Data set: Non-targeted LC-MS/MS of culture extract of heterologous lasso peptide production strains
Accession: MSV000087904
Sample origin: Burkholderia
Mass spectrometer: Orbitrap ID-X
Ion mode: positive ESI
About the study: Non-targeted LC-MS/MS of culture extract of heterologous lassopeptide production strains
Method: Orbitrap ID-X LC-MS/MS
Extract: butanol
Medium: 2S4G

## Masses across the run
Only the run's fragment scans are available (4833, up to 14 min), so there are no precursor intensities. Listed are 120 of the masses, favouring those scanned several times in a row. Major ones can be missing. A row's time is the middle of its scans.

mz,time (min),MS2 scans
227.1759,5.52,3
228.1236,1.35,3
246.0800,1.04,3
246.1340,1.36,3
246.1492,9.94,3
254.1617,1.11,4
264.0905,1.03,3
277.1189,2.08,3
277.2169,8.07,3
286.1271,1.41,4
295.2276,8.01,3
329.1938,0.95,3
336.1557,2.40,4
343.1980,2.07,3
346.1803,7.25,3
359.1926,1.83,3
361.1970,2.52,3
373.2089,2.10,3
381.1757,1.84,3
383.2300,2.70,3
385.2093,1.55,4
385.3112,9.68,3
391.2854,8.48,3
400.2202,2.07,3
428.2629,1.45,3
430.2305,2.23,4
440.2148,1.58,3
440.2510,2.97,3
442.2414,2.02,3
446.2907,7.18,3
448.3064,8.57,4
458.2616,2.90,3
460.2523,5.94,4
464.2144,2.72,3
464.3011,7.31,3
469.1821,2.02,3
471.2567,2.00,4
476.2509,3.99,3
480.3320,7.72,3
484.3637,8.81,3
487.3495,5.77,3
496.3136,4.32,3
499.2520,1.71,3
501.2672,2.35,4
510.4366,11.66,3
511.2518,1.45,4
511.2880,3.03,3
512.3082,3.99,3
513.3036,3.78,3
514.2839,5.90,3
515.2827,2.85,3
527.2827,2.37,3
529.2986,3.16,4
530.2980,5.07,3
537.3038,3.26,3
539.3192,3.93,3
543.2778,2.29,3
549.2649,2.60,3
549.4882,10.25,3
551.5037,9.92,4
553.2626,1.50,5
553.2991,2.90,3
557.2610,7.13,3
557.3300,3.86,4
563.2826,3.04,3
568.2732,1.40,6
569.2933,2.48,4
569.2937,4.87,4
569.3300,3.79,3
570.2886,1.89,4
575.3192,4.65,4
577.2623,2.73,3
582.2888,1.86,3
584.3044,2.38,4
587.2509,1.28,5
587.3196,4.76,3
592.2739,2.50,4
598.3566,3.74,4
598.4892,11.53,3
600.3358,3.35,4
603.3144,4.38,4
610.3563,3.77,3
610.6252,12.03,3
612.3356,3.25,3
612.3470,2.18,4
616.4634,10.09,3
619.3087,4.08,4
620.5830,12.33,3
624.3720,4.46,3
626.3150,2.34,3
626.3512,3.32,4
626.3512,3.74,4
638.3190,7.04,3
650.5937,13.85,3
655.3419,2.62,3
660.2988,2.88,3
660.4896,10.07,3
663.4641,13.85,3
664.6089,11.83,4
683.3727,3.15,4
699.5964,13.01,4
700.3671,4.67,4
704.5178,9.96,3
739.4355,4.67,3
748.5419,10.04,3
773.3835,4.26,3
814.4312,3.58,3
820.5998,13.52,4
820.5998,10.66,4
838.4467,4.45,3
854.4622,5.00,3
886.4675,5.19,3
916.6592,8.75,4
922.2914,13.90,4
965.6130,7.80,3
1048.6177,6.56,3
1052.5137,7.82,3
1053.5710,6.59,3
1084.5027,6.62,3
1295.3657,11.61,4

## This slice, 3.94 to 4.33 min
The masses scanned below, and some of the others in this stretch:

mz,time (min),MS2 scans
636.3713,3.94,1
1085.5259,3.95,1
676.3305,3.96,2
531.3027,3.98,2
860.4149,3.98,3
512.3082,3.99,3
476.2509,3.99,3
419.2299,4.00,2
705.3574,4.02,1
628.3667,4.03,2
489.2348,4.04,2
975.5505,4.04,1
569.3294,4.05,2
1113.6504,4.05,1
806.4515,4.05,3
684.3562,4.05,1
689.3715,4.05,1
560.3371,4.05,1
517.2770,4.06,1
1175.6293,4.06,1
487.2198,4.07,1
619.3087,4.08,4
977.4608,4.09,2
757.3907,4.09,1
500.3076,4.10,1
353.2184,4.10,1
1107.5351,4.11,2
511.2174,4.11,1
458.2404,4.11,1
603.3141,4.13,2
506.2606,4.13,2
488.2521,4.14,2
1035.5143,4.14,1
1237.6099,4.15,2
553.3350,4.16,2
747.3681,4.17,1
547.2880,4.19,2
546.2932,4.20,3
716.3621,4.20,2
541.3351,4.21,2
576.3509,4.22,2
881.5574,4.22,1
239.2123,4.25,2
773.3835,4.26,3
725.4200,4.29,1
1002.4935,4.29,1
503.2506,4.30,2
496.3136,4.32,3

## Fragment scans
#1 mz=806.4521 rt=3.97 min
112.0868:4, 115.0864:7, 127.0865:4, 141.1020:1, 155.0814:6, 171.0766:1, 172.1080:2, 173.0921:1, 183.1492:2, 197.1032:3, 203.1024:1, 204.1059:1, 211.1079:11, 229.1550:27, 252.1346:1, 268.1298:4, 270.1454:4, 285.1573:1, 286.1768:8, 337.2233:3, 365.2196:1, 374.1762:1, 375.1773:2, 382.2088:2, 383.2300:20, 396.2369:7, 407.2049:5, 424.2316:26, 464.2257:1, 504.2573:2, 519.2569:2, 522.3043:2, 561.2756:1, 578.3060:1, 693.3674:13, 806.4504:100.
Small ions: 172.1080 C7H14N3O2+, 155.0814 C7H11N2O2+, 127.0865 C6H11N2O+, 115.0864 C5H11N2O+, 112.0868 C5H10N3+.

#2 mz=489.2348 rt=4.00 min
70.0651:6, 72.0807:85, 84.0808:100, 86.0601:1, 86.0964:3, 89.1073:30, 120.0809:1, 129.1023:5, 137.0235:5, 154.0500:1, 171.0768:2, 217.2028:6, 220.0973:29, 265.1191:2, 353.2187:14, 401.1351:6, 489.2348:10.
[M+H]+ of C24H32N4O7, probably Cepaciachelin, NCCCCNC(=O)C(CCCCNC(=O)c1cccc(O)c1O)NC(=O)c1cccc(O)c1O. Class: Benzene and substituted derivatives.
Possible structures for C24H32N4O7 [M+H]+ (probability): 0.73 Cepaciachelin, NCCCCNC(=O)C(CCCCNC(=O)c1cccc(O)c1O)NC(=O)c1cccc(O)c1O | 0.27 other

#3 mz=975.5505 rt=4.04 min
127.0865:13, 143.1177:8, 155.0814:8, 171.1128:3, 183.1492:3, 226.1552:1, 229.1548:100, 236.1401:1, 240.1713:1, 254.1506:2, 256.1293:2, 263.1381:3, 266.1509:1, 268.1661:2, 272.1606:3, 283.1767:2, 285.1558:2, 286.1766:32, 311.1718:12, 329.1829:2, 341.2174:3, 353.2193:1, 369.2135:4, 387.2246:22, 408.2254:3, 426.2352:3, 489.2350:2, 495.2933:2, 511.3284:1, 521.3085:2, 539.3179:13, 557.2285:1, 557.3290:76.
Tentative composition C44H76N10NaO13+. This ion alone may not settle the call.

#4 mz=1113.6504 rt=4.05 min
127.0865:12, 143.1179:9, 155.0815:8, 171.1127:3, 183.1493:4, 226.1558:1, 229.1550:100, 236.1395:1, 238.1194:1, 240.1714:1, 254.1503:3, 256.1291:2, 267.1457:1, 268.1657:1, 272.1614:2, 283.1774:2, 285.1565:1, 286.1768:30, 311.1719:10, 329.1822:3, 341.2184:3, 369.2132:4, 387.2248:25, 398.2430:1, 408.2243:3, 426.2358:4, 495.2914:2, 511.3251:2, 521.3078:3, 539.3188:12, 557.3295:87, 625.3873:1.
The ion at 557.3295 would be the monomer if this is a proton-bound dimer. Small ions: 155.0815 C7H11N2O2+, 143.1179 C7H15N2O+, 127.0865 C6H11N2O+.

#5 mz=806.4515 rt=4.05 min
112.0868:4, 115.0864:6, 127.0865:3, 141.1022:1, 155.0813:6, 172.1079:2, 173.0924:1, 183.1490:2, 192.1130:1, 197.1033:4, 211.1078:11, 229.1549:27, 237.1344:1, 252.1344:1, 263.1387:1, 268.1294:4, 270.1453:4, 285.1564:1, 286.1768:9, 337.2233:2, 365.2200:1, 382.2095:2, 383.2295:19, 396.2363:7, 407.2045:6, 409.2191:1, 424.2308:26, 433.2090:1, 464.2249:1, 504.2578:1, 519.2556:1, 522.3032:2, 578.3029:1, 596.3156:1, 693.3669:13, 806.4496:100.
Small ions: 172.1079 C7H14N3O2+, 155.0813 C7H11N2O2+, 127.0865 C6H11N2O+, 115.0864 C5H11N2O+, 112.0868 C5H10N3+.

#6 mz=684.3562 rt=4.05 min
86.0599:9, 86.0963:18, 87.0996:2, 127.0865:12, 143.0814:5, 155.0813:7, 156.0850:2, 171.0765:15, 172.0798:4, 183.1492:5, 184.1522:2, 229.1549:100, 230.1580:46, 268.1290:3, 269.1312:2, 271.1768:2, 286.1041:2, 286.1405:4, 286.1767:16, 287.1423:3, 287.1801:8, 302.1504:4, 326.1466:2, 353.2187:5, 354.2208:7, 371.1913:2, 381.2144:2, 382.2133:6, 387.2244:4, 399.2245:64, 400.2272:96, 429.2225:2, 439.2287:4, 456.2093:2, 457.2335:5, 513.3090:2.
Likely formula C30H49N7O11 ([M+H]+, ion C30H50N7O11+).

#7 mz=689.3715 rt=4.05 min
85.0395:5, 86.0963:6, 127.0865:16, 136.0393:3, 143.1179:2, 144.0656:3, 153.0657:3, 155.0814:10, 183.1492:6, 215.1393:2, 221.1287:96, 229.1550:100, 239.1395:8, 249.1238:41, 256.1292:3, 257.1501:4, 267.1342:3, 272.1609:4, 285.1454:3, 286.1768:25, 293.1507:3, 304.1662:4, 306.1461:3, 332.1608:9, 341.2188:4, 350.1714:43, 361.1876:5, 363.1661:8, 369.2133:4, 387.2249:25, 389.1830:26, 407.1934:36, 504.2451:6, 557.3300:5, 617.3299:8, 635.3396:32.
Mass differences fit 3 H2O to 635.3396. Likely formula C30H52N6O12 ([M+H]+, ion C30H53N6O12+). This scan alone may not settle the call.

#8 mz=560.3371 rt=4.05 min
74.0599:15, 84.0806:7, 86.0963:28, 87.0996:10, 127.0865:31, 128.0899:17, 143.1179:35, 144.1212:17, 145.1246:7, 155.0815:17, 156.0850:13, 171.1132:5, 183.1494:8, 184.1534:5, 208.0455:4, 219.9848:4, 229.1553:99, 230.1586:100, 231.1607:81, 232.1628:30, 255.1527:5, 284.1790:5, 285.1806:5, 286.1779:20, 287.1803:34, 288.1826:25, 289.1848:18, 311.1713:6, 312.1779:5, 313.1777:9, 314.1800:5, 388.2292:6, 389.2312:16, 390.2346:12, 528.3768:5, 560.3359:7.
Small ions: 155.0815 C7H11N2O2+, 143.1179 C7H15N2O+, 127.0865 C6H11N2O+, 86.0963 C5H12N+, 74.0599 C3H8NO+.

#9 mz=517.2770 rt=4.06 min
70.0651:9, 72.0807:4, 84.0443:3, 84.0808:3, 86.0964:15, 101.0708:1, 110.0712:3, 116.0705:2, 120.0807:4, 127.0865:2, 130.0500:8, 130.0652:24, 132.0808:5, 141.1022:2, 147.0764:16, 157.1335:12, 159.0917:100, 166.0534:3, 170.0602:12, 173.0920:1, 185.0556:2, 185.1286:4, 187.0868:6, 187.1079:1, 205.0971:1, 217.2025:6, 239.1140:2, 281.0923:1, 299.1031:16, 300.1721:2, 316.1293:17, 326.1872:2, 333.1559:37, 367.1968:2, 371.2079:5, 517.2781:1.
Likely formula C25H36N6O6 ([M+H]+, ion C25H37N6O6+). Class: Polypeptides.

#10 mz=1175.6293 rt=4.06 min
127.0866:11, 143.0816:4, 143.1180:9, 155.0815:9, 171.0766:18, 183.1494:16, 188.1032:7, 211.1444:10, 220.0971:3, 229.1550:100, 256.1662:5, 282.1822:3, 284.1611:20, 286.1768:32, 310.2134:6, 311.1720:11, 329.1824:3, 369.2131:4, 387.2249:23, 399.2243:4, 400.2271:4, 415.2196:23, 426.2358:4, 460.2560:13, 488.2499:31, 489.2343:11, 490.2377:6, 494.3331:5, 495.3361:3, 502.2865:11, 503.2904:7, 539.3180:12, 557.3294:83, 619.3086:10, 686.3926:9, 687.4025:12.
Small ions: 171.0766 C7H11N2O3+, 155.0815 C7H11N2O2+, 143.1180 C7H15N2O+, 127.0866 C6H11N2O+.

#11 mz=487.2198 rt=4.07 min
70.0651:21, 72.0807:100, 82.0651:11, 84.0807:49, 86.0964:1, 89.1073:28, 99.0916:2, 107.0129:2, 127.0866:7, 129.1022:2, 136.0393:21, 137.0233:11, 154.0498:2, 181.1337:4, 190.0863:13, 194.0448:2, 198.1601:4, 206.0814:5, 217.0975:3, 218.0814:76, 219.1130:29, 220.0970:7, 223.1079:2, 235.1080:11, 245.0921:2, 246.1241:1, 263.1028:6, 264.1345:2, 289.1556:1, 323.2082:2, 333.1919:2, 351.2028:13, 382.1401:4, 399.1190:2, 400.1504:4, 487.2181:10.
Likely formula C24H30N4O7 ([M+H]+, ion C24H31N4O7+).

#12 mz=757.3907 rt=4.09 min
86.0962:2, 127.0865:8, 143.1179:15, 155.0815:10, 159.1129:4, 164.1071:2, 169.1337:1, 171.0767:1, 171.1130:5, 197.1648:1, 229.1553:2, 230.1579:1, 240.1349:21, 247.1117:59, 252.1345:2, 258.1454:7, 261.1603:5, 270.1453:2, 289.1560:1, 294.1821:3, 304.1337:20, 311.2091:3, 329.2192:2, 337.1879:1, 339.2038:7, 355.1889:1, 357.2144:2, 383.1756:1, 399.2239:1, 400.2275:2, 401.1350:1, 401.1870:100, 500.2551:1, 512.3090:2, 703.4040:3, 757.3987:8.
Small ions: 171.1130 C8H15N2O2+, 155.0815 C7H11N2O2+, 143.1179 C7H15N2O+, 127.0865 C6H11N2O+. Formula candidates: C40H57N2O12+, score 0.13.

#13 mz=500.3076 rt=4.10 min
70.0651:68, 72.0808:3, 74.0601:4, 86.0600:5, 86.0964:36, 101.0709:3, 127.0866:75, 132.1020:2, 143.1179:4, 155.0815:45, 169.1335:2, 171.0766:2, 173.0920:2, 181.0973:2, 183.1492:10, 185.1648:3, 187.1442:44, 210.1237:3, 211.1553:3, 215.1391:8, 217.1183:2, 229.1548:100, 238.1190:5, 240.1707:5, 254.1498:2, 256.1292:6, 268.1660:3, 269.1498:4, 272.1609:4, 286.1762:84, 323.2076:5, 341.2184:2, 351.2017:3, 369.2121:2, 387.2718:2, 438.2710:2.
Likely formula C23H41N5O7 ([M+H]+, ion C23H42N5O7+). Class: Polypeptides.

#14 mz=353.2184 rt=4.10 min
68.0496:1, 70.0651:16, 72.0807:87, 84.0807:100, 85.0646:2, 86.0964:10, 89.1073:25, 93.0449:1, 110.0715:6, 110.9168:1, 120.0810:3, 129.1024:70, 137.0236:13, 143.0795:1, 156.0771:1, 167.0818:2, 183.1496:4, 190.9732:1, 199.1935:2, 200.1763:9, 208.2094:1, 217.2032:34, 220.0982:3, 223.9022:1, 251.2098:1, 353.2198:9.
Likely formula C17H28N4O4 ([M+H]+, ion C17H29N4O4+).
Possible structures for C17H28N4O4 [M+H]+ (probability): 0.13 NCCCCNC(=O)C(N)CCCCNC(=O)c1cccc(O)c1O (in silico) | 0.87 other

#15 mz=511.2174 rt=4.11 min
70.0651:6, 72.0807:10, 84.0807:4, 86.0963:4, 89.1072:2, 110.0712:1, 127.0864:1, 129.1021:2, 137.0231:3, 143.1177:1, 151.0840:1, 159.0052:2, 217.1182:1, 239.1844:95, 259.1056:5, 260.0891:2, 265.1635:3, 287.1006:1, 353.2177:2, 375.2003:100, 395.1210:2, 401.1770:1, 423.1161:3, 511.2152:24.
Comes out with scan 2, and the two masses fit one molecule, C24H32N4O7, as [M+H]+ there and [M+Na]+ here. That would make the ion C24H32N4NaO7+.
Possible structures for C24H32N4O7 [M+Na]+ (probability): 0.43 Cepaciachelin, NCCCCNC(=O)C(CCCCNC(=O)c1cccc(O)c1O)NC(=O)c1cccc(O)c1O | 0.57 other

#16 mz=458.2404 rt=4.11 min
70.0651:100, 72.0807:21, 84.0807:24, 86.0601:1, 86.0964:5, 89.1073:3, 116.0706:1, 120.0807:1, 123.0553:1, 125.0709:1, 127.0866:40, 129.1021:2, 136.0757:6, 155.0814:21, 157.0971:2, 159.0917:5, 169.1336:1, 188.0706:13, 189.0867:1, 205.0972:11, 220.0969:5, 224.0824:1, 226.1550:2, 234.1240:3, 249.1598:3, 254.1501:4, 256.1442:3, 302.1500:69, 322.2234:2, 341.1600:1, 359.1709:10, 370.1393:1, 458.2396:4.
Likely formula C23H31N5O5 ([M+H]+, ion C23H32N5O5+).
Possible structures for C23H31N5O5 [M+H]+ (probability): 0.20 CC(C)C(N)C(=O)NCC(=O)N1CCCC1C(=O)NC(Cc1c[nH]c2ccccc12)C(=O)O (in silico) | 0.80 other

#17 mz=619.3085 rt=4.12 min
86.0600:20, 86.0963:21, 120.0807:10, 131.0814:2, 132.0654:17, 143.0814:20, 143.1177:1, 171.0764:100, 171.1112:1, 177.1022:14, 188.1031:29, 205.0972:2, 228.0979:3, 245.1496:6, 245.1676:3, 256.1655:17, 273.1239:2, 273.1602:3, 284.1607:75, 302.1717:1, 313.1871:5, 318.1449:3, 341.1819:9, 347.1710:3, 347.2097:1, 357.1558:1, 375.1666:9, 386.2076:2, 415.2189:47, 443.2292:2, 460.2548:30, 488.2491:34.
Likely formula C29H42N6O9 ([M+H]+, ion C29H43N6O9+).
Possible structures for C29H42N6O9 [M+H]+ (probability): 0.12 CC(C)CC(NC(=O)CNC(=O)C1CC(O)CN1C(=O)C(Cc1ccccc1)NC(=O)CN)C(=O)N1CC(O)CC1C(=O)O (in silico) | 0.03 CCC(C)C(NC(=O)CNC(=O)C1CC(O)CN1C(=O)C(Cc1ccccc1)NC(=O)CN)C(=O)N1CC(O)CC1C(=O)O (in silico) | 0.85 other

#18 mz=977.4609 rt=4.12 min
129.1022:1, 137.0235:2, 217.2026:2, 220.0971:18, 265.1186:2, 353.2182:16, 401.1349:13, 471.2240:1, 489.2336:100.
Comes out with scan 2, and the two masses fit one molecule, C24H32N4O7, as [M+H]+ there and [2M+H]+ here. That would make the ion C48H65N8O14+.

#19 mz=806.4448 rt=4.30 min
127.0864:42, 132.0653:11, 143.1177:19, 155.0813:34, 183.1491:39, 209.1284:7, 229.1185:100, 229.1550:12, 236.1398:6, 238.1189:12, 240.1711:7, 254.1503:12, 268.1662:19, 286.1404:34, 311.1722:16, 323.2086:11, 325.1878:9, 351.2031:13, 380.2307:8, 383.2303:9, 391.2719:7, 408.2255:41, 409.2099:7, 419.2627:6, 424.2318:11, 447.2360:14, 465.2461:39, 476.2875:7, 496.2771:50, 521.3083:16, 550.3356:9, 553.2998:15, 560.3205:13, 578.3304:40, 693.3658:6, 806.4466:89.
Small ions: 155.0813 C7H11N2O2+, 143.1177 C7H15N2O+, 132.0653 C5H10NO3+, 127.0864 C6H11N2O+.

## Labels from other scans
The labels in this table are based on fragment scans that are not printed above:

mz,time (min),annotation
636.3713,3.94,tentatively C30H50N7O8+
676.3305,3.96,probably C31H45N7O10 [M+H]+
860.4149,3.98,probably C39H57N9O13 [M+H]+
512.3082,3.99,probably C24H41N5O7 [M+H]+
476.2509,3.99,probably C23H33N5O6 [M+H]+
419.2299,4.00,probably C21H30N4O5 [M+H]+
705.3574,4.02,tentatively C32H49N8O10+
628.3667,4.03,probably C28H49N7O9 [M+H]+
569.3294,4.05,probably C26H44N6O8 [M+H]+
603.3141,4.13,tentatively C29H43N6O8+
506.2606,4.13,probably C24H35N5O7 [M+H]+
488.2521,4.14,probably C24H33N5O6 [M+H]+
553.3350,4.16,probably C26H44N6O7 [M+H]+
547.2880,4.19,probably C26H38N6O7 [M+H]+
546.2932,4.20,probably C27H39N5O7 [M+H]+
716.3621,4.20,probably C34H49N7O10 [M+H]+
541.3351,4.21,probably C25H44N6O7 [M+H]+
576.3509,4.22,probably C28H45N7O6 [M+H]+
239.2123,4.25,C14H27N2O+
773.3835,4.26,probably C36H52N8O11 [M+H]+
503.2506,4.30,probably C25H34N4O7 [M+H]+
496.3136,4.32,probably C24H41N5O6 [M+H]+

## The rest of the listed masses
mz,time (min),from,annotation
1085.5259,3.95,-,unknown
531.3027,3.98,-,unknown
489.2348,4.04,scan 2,"likely Cepaciachelin, C24H32N4O7 [M+H]+"
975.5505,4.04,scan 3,tentatively C44H76N10NaO13+
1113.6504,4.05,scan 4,unknown
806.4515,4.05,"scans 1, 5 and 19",unknown
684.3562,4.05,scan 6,probably C30H49N7O11 [M+H]+
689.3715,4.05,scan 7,probably C30H52N6O12 [M+H]+
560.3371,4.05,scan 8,unknown
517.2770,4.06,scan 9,probably C25H36N6O6 [M+H]+
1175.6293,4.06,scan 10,unknown
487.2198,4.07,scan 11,probably C24H30N4O7 [M+H]+
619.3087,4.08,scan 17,probably C29H42N6O9 [M+H]+
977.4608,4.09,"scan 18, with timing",probably [2M+H]+ of the molecule that gives 489.2348 (likely Cepaciachelin)
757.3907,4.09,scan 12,unknown
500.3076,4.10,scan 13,probably C23H41N5O7 [M+H]+
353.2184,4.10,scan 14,probably C17H28N4O4 [M+H]+
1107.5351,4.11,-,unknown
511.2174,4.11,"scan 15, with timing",probably [M+Na]+ of the molecule that gives 489.2348 (likely Cepaciachelin)
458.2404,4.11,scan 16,probably C23H31N5O5 [M+H]+
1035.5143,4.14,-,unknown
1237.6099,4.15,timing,probably [2M+H]+ of the molecule that gives 619.3087 (C29H42N6O9)
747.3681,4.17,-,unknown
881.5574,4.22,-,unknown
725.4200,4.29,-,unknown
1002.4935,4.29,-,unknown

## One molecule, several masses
- At 4.04 min, 3 masses probably come from one molecule, likely Cepaciachelin (C24H32N4O7): 489.2348 [M+H]+, 511.2174 [M+Na]+ and 977.4608 [2M+H]+.
- At 4.08 min, 2 masses probably come from one molecule, C29H42N6O9: 619.3087 [M+H]+ and 1237.6099 [2M+H]+.